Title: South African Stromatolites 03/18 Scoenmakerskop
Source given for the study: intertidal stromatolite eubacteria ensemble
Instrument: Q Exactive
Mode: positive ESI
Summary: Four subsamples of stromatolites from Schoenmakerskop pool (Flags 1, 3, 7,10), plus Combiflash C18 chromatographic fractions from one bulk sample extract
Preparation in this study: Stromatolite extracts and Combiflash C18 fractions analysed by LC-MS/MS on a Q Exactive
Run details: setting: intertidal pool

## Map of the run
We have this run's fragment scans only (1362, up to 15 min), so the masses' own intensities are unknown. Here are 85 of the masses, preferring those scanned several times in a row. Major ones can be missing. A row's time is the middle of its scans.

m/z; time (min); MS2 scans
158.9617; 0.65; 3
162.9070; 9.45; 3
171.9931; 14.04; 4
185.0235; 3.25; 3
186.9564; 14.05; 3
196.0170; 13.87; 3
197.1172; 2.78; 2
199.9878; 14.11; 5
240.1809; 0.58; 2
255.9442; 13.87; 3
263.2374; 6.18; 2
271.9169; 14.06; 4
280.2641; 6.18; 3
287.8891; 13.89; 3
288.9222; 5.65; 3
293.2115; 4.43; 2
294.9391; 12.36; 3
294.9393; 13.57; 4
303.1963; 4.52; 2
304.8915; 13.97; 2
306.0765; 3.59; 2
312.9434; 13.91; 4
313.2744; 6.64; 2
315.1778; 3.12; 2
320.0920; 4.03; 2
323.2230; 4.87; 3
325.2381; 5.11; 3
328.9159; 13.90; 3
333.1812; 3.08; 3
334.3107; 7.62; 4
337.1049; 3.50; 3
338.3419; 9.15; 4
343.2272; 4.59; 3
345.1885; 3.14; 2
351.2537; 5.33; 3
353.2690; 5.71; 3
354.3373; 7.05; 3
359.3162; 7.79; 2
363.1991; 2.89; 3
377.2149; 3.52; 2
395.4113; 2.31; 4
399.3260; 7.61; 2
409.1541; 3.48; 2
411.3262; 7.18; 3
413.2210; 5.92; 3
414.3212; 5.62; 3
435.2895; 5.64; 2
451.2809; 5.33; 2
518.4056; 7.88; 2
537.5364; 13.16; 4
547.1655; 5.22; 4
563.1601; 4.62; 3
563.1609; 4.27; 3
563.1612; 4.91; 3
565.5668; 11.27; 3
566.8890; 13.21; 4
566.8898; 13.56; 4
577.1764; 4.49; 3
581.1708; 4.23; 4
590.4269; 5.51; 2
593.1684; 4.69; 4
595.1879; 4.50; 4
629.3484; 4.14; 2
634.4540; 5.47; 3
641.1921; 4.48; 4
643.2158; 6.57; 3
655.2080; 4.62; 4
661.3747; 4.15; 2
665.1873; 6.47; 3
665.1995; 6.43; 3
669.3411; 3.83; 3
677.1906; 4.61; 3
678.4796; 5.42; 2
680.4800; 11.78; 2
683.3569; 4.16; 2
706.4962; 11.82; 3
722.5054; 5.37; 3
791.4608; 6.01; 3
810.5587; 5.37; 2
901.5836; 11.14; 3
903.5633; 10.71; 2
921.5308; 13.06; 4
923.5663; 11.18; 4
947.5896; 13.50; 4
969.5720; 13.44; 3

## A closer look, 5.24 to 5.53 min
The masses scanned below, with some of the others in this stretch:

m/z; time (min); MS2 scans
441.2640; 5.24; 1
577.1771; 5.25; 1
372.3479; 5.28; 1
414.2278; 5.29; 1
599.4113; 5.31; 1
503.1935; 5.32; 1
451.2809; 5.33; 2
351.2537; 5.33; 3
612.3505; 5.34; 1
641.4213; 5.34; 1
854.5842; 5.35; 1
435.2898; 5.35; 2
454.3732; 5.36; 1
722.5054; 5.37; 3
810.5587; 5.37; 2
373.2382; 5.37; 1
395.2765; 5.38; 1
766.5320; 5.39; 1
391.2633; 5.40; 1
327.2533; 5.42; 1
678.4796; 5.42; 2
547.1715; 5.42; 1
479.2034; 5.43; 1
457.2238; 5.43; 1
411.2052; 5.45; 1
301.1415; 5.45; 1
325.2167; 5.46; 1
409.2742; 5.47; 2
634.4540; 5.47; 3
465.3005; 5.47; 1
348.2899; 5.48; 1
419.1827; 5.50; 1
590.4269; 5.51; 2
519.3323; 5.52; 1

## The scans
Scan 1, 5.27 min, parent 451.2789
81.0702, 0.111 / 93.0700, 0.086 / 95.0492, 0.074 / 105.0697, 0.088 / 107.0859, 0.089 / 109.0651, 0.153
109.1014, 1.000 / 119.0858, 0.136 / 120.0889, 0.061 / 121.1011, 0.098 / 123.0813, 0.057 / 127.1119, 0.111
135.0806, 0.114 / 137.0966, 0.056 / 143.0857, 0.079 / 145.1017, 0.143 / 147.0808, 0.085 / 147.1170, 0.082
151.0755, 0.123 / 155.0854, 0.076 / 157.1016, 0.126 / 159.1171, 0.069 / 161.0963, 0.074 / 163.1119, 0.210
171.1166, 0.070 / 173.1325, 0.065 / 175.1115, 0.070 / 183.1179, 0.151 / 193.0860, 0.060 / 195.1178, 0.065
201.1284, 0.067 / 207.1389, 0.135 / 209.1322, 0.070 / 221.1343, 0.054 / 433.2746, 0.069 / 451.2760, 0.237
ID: Low-mass fragments fit 173.1325 C13H17+, 171.1166 C13H15+, 163.1119 C11H15O+, 159.1171 C12H15+, 157.1016 C12H13+, 155.0854 C12H11+, 147.1170 C11H15+, 145.1017 C11H13+, 143.0857 C11H11+, 137.0966 C9H13O+, 135.0806 C9H11O+, 127.1119 C8H15O+, 123.0813 C8H11O+, 121.1011 C9H13+, 119.0858 C9H11+, 109.1014 C8H13+, 109.0651 C7H9O+, 107.0859 C8H11+, 105.0697 C8H9+, 95.0492 C6H7O+, 93.0700 C7H9+, 81.0702 C6H9+.

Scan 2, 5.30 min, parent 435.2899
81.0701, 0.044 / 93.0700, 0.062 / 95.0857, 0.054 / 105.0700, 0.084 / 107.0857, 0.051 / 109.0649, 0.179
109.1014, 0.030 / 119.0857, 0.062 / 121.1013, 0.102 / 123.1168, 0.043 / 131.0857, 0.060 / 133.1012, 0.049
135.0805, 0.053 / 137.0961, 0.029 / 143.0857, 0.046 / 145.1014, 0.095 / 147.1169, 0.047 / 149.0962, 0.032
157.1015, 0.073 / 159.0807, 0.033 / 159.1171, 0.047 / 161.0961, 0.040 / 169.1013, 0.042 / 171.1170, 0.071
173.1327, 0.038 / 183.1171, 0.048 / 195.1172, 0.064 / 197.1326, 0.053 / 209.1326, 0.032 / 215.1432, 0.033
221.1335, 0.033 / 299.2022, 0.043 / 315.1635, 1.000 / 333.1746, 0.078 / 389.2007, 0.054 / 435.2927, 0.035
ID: The ion is C29H39O3+. Much of the strong signal is not assigned to this ion.

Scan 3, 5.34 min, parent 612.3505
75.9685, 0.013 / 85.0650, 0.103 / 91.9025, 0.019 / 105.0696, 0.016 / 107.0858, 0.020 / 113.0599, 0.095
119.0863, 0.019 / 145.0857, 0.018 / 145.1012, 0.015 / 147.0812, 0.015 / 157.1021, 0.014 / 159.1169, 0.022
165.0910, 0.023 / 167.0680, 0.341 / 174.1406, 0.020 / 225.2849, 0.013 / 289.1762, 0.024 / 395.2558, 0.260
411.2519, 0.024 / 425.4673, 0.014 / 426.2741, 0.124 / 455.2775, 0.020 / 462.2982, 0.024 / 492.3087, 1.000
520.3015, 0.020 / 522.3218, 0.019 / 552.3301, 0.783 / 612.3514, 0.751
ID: Tentative composition C33H51NNaO8+. Confidence 0.53.
Peak formulas, by exact mass:
85.0650 C5H9O+
113.0599 C6H9O2+
167.0680 C7H12NaO3+
395.2558 C24H36NaO3+
426.2741 C25H39NaO4+•
492.3087 C29H43NNaO4+ (C4H8O4 lost)
552.3301 C31H47NNaO6+ (C2H4O2 lost)
612.3514 C33H51NNaO8+ precursor

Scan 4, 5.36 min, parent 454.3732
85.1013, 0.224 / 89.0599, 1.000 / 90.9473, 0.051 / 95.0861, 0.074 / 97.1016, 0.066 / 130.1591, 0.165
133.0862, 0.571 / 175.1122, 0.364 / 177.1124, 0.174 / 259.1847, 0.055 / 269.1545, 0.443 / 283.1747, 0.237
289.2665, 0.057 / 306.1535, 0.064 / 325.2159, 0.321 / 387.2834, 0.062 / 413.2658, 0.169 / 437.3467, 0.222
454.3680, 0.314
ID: [M+NH4]+ of C23H48O7; a weak lead is CCCCCCCCCCCOCCOCCOCCOCCOCCOCCO or something close to it. Confidence 0.57. Likely class: Organooxygen compounds. A better scan would help confirm this.
Peak formulas, by exact mass:
85.1013 C6H13+
89.0599 C4H9O2+
95.0861 C7H11+
97.1016 C7H13+
133.0862 C6H13O3+
175.1122 C12H15O+
177.1124 C8H17O4+
283.1747 C12H27O7+ (C11H25N lost)
437.3467 C23H49O7+ (NH3 lost)

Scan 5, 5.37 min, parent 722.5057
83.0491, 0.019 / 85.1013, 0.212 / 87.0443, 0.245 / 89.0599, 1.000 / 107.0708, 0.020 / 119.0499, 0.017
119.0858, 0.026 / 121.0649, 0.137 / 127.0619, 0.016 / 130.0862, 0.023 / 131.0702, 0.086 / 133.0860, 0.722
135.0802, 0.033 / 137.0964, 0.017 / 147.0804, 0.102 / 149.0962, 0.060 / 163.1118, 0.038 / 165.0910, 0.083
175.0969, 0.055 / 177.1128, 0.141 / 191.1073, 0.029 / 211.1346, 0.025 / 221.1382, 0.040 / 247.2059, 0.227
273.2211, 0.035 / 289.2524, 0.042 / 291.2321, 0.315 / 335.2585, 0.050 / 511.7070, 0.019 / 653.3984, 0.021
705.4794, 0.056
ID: [M+NH4]+ of C37H68O12; a weak lead is CCCCCCCCCc1ccc(OCCOCCOCCOCCOCCOCCOCCOCCOCCOCCOCCO)cc1 or something close to it. Confidence 0.52. Likely class: Phenol ethers.
Peak formulas, by exact mass:
85.1013 C6H13+
87.0443 C4H7O2+
89.0599 C4H9O2+
121.0649 C8H9O+
131.0702 C6H11O3+
133.0860 C6H13O3+
147.0804 C10H11O+
149.0962 C10H13O+
165.0910 C10H13O2+
175.0969 C8H15O4+
177.1128 C8H17O4+
221.1382 C10H21O5+
247.2059 C17H27O+
289.2524 C20H33O+
291.2321 C19H31O2+
335.2585 C21H35O3+
705.4794 C37H69O12+ (NH3 lost)
Ranked candidates for C37H68O12 [M+NH4]+:
CCCCCCCCCc1ccc(OCCOCCOCCOCCOCCOCCOCCOCCOCCOCCOCCO)cc1, p=0.37
CCCCCCC(C)(C)c1ccc(OCCOCCOCCOCCOCCOCCOCCOCCOCCOCCOCCO)cc1, p=0.11
CCC(C)CCC(CC)c1ccc(OCCOCCOCCOCCOCCOCCOCCOCCOCCOCCOCCO)cc1, p=0.06
other, p=0.46

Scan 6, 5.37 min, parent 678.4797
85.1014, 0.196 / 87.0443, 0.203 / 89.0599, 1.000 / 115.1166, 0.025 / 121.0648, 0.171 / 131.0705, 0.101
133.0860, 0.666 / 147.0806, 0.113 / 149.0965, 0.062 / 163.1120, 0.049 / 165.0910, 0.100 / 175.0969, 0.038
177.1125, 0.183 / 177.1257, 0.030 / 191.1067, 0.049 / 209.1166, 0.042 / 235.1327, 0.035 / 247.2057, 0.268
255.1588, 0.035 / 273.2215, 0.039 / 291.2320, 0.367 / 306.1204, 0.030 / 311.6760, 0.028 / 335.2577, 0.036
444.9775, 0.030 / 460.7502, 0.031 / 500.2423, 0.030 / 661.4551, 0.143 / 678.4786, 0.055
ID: [M+NH4]+ of C35H64O11; a weak lead is CCCCCCCCCc1ccc(OCCOCCOCCOCCOCCOCCOCCOCCOCCOCCO)cc1 or something close to it. Confidence 0.52. Likely class: Phenol ethers.
Peak formulas, by exact mass:
85.1014 C6H13+
87.0443 C4H7O2+
89.0599 C4H9O2+
121.0648 C8H9O+
131.0705 C6H11O3+
133.0860 C6H13O3+
147.0806 C10H11O+
149.0965 C10H13O+
163.1120 C11H15O+
165.0910 C10H13O2+
177.1125 C8H17O4+
191.1067 C12H15O2+
209.1166 C12H17O3+
247.2057 C17H27O+
291.2320 C19H31O2+
661.4551 C35H65O11+ (NH3 lost)
678.4786 C35H68NO11+ precursor
Ranked candidates for C35H64O11 [M+NH4]+:
CCCCCCCCCc1ccc(OCCOCCOCCOCCOCCOCCOCCOCCOCCOCCO)cc1, p=0.18
CCCCCCC(C)(C)c1ccc(OCCOCCOCCOCCOCCOCCOCCOCCOCCOCCO)cc1, p=0.14
CC(C)CC(C)CC(C)c1ccc(OCCOCCOCCOCCOCCOCCOCCOCCOCCOCCO)cc1, p=0.06
other, p=0.62

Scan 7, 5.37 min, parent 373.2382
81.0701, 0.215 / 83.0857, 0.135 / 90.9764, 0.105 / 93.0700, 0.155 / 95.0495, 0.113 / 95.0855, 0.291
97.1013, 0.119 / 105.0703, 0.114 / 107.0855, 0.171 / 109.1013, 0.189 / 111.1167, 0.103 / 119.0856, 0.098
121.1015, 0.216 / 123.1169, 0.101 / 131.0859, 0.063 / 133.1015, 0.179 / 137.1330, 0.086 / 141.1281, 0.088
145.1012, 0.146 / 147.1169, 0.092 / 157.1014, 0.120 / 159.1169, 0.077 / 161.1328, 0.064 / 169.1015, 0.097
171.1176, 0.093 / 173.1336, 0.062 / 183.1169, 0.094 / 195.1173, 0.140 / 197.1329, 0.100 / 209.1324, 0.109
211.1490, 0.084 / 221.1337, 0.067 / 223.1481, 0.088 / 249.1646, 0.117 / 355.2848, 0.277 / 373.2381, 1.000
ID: The ion is C23H33O4+. Confidence 0.95.
Peak formulas, by exact mass:
81.0701 C6H9+
83.0857 C6H11+
93.0700 C7H9+
95.0495 C6H7O+
95.0855 C7H11+
97.1013 C7H13+
105.0703 C8H9+
107.0855 C8H11+
109.1013 C8H13+
111.1167 C8H15+
119.0856 C9H11+
121.1015 C9H13+
123.1169 C9H15+
131.0859 C10H11+
133.1015 C10H13+
137.1330 C10H17+
141.1281 C9H17O+
145.1012 C11H13+
147.1169 C11H15+
157.1014 C12H13+
159.1169 C12H15+
161.1328 C12H17+
169.1015 C13H13+
171.1176 C13H15+
173.1336 C13H17+
183.1169 C14H15+ (C9H18O4 lost)
195.1173 C15H15+ (C8H18O4 lost)
197.1329 C15H17+ (C8H16O4 lost)
209.1324 C16H17+ (C7H16O4 lost)
211.1490 C16H19+ (C7H14O4 lost)
223.1481 C17H19+ (C6H14O4 lost)
373.2381 C23H33O4+ precursor
Ranked candidates:
CC12CCC(O)CC1=CCC1C2CCC2(C)C(O)(c3ccoc3)CCC12O as [M+H]+, p=0.06
C#CC1(O)CCC2C3C(C(C)=O)C=C4CC(O)CCC4(C)C3C(O)CC21C as [M+H]+, p=0.05
CC(=O)OC1CCC2(C)C(CCC3C4CC=C(C(C)=O)C4(C)CC(=O)C32)C1 as [M+H]+, p=0.04
Gitoxigenin, CC12CCC(O)CC1CCC1C2CCC2(C)C(C3=CC(=O)OC3)C(O)CC12O as [M+H-H2O]+, p=0.03
other, p=0.82

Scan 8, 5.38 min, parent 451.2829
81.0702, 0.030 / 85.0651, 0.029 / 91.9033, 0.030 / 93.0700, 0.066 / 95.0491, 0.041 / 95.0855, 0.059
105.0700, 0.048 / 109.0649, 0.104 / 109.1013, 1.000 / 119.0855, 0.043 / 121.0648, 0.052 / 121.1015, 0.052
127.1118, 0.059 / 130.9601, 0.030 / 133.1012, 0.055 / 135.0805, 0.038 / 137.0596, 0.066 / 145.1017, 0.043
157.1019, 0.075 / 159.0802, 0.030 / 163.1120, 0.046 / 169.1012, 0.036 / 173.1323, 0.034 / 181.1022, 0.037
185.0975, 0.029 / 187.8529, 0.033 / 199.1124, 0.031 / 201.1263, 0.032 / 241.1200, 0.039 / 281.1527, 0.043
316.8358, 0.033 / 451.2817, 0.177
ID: Tentative formulas, best first: C22H44O7P+, score 0.37. Low-mass fragments fit 157.1019 C12H13+, 133.1012 C10H13+, 127.1118 C8H15O+, 121.1015 C9H13+, 121.0648 C8H9O+, 109.1013 C8H13+, 109.0649 C7H9O+, 95.0855 C7H11+, 93.0700 C7H9+.

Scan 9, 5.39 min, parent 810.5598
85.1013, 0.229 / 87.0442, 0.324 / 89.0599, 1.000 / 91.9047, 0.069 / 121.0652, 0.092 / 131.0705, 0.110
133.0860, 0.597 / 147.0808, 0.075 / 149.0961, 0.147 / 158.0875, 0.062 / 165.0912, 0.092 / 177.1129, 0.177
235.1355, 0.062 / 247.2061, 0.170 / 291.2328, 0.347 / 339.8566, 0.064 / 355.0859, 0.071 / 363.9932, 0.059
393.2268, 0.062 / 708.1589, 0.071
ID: [M+NH4]+ of C41H76O14; a weak lead is CCCCCCCCCc1ccc(OCCOCCOCCOCCOCCOCCOCCOCCOCCOCCOCCOCCOCCO)cc1 or something close to it. Confidence 0.52.
Peak formulas, by exact mass:
85.1013 C6H13+
87.0442 C4H7O2+
89.0599 C4H9O2+
121.0652 C8H9O+
131.0705 C6H11O3+
133.0860 C6H13O3+
147.0808 C10H11O+
149.0961 C10H13O+
165.0912 C10H13O2+
177.1129 C8H17O4+
247.2061 C17H27O+
291.2328 C19H31O2+
393.2268 C22H33O6+
Ranked candidates for C41H76O14 [M+NH4]+:
CCCCCCCCCc1ccc(OCCOCCOCCOCCOCCOCCOCCOCCOCCOCCOCCOCCOCCO)cc1, p=0.23
CCCCCCC(C)(C)c1ccc(OCCOCCOCCOCCOCCOCCOCCOCCOCCOCCOCCOCCOCCO)cc1, p=0.05
CCC(C)CCC(CC)c1ccc(OCCOCCOCCOCCOCCOCCOCCOCCOCCOCCOCCOCCOCCO)cc1, p=0.05
CCCCCC(C)(CC)c1ccc(OCCOCCOCCOCCOCCOCCOCCOCCOCCOCCOCCOCCOCCO)cc1, p=0.03
other, p=0.64

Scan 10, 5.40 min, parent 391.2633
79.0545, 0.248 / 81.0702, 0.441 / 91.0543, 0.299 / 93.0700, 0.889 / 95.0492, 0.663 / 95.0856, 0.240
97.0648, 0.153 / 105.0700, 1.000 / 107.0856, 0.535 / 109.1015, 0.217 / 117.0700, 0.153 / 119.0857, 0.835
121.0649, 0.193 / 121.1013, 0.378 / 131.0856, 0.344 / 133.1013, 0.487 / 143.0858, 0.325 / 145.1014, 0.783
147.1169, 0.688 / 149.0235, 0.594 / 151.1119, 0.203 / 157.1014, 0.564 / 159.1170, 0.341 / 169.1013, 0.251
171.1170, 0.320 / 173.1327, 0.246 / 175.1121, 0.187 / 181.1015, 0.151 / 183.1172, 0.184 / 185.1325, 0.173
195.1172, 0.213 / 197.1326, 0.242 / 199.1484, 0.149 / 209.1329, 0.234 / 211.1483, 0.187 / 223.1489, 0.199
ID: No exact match. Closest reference: Fluoxymesterone, CC1(O)CCC2C3CCC4=CC(=O)CCC4(C)C3(F)C(O)CC21C ([M+H]+ 337.2173), shifted by +54.0470 (+C4H6). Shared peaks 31, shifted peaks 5. Likely C24H35FO3, observed as [M+H]+. The link is tentative.
Peak formulas, by exact mass:
81.0702 C6H9+
91.0543 C7H7+
93.0700 C7H9+
95.0856 C7H11+
97.0648 C6H9O+
105.0700 C8H9+
107.0856 C8H11+
109.1015 C8H13+
117.0700 C9H9+
119.0857 C9H11+
121.0649 C8H9O+
121.1013 C9H13+
131.0856 C10H11+
133.1013 C10H13+
143.0858 C11H11+
145.1014 C11H13+
147.1169 C11H15+
151.1119 C10H15O+
157.1014 C12H13+
159.1170 C12H15+
169.1013 C13H13+
171.1170 C13H15+
173.1327 C13H17+
175.1121 C12H15O+
181.1015 C14H13+
183.1172 C14H15+
185.1325 C14H17+
195.1172 C15H15+
197.1326 C15H17+ (C9H19FO3 lost)
199.1484 C15H19+ (C9H17FO3 lost)
209.1329 C16H17+
211.1483 C16H19+ (C8H17FO3 lost)
223.1489 C14H20FO+ (C10H16O2 lost)

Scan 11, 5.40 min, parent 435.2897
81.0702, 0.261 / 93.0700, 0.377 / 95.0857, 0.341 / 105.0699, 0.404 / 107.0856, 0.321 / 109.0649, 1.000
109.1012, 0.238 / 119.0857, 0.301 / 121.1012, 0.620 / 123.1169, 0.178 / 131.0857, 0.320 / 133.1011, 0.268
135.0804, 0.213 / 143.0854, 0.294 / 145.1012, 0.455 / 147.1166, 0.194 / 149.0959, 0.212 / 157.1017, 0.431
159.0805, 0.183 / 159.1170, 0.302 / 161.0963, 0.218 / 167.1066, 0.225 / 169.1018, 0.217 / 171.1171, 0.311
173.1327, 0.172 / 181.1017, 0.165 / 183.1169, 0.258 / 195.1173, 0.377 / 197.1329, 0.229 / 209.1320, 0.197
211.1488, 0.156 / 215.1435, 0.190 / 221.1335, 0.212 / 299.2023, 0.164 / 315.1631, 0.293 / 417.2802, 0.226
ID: The ion is C29H39O3+. Confidence 0.93.
Peak formulas, by exact mass:
81.0702 C6H9+
93.0700 C7H9+
95.0857 C7H11+
105.0699 C8H9+
107.0856 C8H11+
109.0649 C7H9O+
109.1012 C8H13+
119.0857 C9H11+
121.1012 C9H13+
123.1169 C9H15+
131.0857 C10H11+
133.1011 C10H13+
135.0804 C9H11O+
143.0854 C11H11+
145.1012 C11H13+
147.1166 C11H15+
149.0959 C10H13O+
157.1017 C12H13+
159.0805 C11H11O+
159.1170 C12H15+
161.0963 C11H13O+
167.1066 C10H15O2+
169.1018 C13H13+
171.1171 C13H15+
173.1327 C13H17+
181.1017 C14H13+
183.1169 C14H15+
195.1173 C15H15+
197.1329 C15H17+
209.1320 C16H17+
211.1488 C16H19+
215.1435 C15H19O+
221.1335 C17H17+
417.2802 C29H37O2+ (H2O lost)

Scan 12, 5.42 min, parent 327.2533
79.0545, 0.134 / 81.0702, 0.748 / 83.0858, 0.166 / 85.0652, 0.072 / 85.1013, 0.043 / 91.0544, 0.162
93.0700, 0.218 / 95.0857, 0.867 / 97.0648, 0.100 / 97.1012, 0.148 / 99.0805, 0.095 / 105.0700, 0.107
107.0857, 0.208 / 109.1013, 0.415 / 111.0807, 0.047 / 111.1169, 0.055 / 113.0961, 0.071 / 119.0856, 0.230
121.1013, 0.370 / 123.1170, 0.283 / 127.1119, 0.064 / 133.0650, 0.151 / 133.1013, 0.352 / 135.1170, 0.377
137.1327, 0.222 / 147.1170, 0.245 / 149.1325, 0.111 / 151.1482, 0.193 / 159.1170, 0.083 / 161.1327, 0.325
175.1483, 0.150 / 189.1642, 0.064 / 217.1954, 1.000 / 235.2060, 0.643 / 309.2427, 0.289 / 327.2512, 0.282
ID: Tentatively the lipid MG 16:2 (C19H34O4, [M+H]+). Confidence 0.68.
Peak formulas, by exact mass:
79.0545 C6H7+
81.0702 C6H9+
83.0858 C6H11+
85.0652 C5H9O+
85.1013 C6H13+
91.0544 C7H7+
93.0700 C7H9+
95.0857 C7H11+
97.0648 C6H9O+
97.1012 C7H13+
99.0805 C6H11O+
105.0700 C8H9+
107.0857 C8H11+
109.1013 C8H13+
111.0807 C7H11O+
111.1169 C8H15+
113.0961 C7H13O+
119.0856 C9H11+
121.1013 C9H13+
123.1170 C9H15+
127.1119 C8H15O+
133.0650 C9H9O+
133.1013 C10H13+
135.1170 C10H15+ (C9H20O4 lost)
137.1327 C10H17+ (C9H18O4 lost)
147.1170 C11H15+
149.1325 C11H17+ (C8H18O4 lost)
151.1482 C11H19+ (C8H16O4 lost)
159.1170 C12H15+
161.1327 C12H17+
175.1483 C13H19+
217.1954 C16H25+
235.2060 C16H27O+ (C3H8O3 lost)
309.2427 C19H33O3+ (H2O lost)
327.2512 C19H35O4+ precursor

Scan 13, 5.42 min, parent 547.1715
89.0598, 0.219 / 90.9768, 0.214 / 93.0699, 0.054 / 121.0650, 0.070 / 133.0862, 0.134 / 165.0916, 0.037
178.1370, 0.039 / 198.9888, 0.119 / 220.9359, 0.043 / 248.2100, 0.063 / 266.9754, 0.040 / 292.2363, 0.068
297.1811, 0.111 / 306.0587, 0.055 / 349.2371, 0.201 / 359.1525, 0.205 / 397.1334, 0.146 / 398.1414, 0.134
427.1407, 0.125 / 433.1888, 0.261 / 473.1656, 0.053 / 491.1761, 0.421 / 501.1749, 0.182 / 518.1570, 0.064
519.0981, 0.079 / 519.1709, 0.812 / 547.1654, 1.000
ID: Low-mass fragments fit 133.0862 C6H13O3+, 121.0650 C8H9O+, 93.0699 C7H9+, 89.0598 C4H9O2+.

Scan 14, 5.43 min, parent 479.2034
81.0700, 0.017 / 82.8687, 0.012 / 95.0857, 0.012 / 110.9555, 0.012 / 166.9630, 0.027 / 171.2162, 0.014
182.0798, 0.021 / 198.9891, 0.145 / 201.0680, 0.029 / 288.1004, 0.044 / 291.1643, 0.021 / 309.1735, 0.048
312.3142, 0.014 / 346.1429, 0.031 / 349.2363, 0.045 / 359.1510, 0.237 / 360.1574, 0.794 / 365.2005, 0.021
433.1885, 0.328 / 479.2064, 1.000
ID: Not annotated.

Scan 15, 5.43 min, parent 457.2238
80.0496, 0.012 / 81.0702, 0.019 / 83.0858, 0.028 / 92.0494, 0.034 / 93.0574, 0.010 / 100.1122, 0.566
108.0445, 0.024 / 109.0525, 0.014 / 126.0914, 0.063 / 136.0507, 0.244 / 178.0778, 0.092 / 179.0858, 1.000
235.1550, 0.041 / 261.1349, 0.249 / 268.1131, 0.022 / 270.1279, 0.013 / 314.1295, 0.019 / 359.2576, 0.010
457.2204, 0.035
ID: Tentative composition C27H29N4O3+. Confidence 0.54.
Peak formulas, by exact mass:
100.1122 C6H14N+
126.0914 C7H12NO+
136.0507 C6H6N3O+
179.0858 C14H11+
235.1550 C12H19N4O+
261.1349 C13H17N4O2+ (C14H12O lost)
457.2204 C27H29N4O3+ precursor

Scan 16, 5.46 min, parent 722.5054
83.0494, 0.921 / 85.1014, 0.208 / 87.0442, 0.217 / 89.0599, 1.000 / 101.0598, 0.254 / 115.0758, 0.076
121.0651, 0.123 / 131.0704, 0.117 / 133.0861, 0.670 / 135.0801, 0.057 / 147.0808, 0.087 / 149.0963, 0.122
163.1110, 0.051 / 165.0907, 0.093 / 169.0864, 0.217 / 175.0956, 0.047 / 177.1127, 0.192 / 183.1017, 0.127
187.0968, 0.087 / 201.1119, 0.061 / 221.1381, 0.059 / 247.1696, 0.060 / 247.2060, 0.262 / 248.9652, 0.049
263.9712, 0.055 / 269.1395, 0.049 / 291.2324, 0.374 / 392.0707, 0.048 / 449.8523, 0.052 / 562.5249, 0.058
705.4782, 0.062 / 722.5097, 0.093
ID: [M+NH4]+ of C37H68O12; a weak lead is CCCCCCCCCc1ccc(OCCOCCOCCOCCOCCOCCOCCOCCOCCOCCOCCO)cc1 or something close to it. Confidence 0.51. Likely class: Phenol ethers.
Peak formulas, by exact mass:
83.0494 C5H7O+
85.1014 C6H13+
87.0442 C4H7O2+
89.0599 C4H9O2+
101.0598 C5H9O2+
115.0758 C6H11O2+
121.0651 C8H9O+
131.0704 C6H11O3+
133.0861 C6H13O3+
135.0801 C9H11O+
147.0808 C10H11O+
149.0963 C10H13O+
163.1110 C11H15O+
165.0907 C10H13O2+
169.0864 C9H13O3+
177.1127 C8H17O4+
183.1017 C10H15O3+
187.0968 C9H15O4+
201.1119 C10H17O4+
221.1381 C10H21O5+
247.1696 C16H23O2+
247.2060 C17H27O+
269.1395 C14H21O5+
291.2324 C19H31O2+
705.4782 C37H69O12+ (NH3 lost)
722.5097 C37H72NO12+ precursor
Ranked candidates for C37H68O12 [M+NH4]+:
CCCCCCCCCc1ccc(OCCOCCOCCOCCOCCOCCOCCOCCOCCOCCOCCO)cc1, p=0.34
CCCCCCC(C)(C)c1ccc(OCCOCCOCCOCCOCCOCCOCCOCCOCCOCCOCCO)cc1, p=0.09
CCC(C)CCC(CC)c1ccc(OCCOCCOCCOCCOCCOCCOCCOCCOCCOCCOCCO)cc1, p=0.04
other, p=0.53

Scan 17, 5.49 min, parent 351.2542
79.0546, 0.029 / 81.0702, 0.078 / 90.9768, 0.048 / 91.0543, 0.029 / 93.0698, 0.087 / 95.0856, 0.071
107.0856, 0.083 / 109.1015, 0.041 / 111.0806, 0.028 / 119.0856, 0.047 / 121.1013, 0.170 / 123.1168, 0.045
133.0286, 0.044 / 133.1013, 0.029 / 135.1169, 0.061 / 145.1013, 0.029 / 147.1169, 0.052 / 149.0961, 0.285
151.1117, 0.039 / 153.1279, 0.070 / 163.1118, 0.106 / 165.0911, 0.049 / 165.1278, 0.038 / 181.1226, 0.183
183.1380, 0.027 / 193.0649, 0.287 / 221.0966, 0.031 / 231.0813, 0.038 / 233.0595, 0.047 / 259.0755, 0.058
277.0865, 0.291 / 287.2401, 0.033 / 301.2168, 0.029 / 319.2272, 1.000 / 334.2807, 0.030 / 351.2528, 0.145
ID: Likely formula C21H34O4 ([M+H]+, ion C21H35O4+). Confidence 0.72.
Peak formulas, by exact mass:
81.0702 C6H9+
93.0698 C7H9+
95.0856 C7H11+
107.0856 C8H11+
109.1015 C8H13+
119.0856 C9H11+
121.1013 C9H13+
123.1168 C9H15+
133.0286 C8H5O2+
135.1169 C10H15+
147.1169 C11H15+
149.0961 C10H13O+
153.1279 C10H17O+ (C11H18O3 lost)
163.1118 C11H15O+ (C10H20O3 lost)
165.0911 C10H13O2+ (C11H22O2 lost)
181.1226 C11H17O2+ (C10H18O2 lost)
319.2272 C20H31O3+ (CH4O lost)
351.2528 C21H35O4+ precursor

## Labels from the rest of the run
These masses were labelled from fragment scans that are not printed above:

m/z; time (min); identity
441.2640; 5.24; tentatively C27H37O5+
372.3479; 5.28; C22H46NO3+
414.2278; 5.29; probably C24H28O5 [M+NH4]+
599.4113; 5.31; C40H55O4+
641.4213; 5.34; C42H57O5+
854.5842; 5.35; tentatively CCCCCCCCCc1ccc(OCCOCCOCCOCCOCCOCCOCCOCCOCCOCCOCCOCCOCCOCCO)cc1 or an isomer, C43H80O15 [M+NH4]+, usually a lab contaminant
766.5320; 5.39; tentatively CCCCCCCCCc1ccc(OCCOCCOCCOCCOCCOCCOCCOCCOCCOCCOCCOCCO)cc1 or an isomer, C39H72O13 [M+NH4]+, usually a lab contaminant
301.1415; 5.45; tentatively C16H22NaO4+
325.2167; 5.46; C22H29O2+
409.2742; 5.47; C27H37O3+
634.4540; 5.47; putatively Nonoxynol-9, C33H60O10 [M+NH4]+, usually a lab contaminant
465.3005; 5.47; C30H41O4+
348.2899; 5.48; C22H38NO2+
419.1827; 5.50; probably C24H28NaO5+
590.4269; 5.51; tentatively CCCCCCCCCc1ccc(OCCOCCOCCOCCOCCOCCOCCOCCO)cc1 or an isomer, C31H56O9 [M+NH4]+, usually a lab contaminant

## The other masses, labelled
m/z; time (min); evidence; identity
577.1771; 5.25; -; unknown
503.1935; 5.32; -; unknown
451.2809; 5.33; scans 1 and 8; unknown
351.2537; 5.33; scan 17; probably C21H34O4 [M+H]+
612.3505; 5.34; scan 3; tentatively C33H51NNaO8+
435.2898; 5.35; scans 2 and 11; probably C29H39O3+ (the spectrum may be mixed)
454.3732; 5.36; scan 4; tentatively CCCCCCCCCCCOCCOCCOCCOCCOCCOCCO or an isomer, C23H48O7 [M+NH4]+, usually a lab contaminant
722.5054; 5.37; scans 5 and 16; tentatively CCCCCCCCCc1ccc(OCCOCCOCCOCCOCCOCCOCCOCCOCCOCCOCCO)cc1 or an isomer, C37H68O12 [M+NH4]+, usually a lab contaminant
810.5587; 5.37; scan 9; tentatively CCCCCCCCCc1ccc(OCCOCCOCCOCCOCCOCCOCCOCCOCCOCCOCCOCCOCCO)cc1 or an isomer, C41H76O14 [M+NH4]+, usually a lab contaminant
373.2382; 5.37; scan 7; C23H33O4+
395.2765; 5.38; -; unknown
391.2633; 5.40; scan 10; probably C24H35FO3 [M+H]+
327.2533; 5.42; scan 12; tentatively MG 16:2, C19H34O4 [M+H]+
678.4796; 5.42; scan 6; tentatively CCCCCCCCCc1ccc(OCCOCCOCCOCCOCCOCCOCCOCCOCCOCCO)cc1 or an isomer, C35H64O11 [M+NH4]+, usually a lab contaminant
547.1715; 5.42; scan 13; unknown
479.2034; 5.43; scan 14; unknown
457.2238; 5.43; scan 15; tentatively C27H29N4O3+
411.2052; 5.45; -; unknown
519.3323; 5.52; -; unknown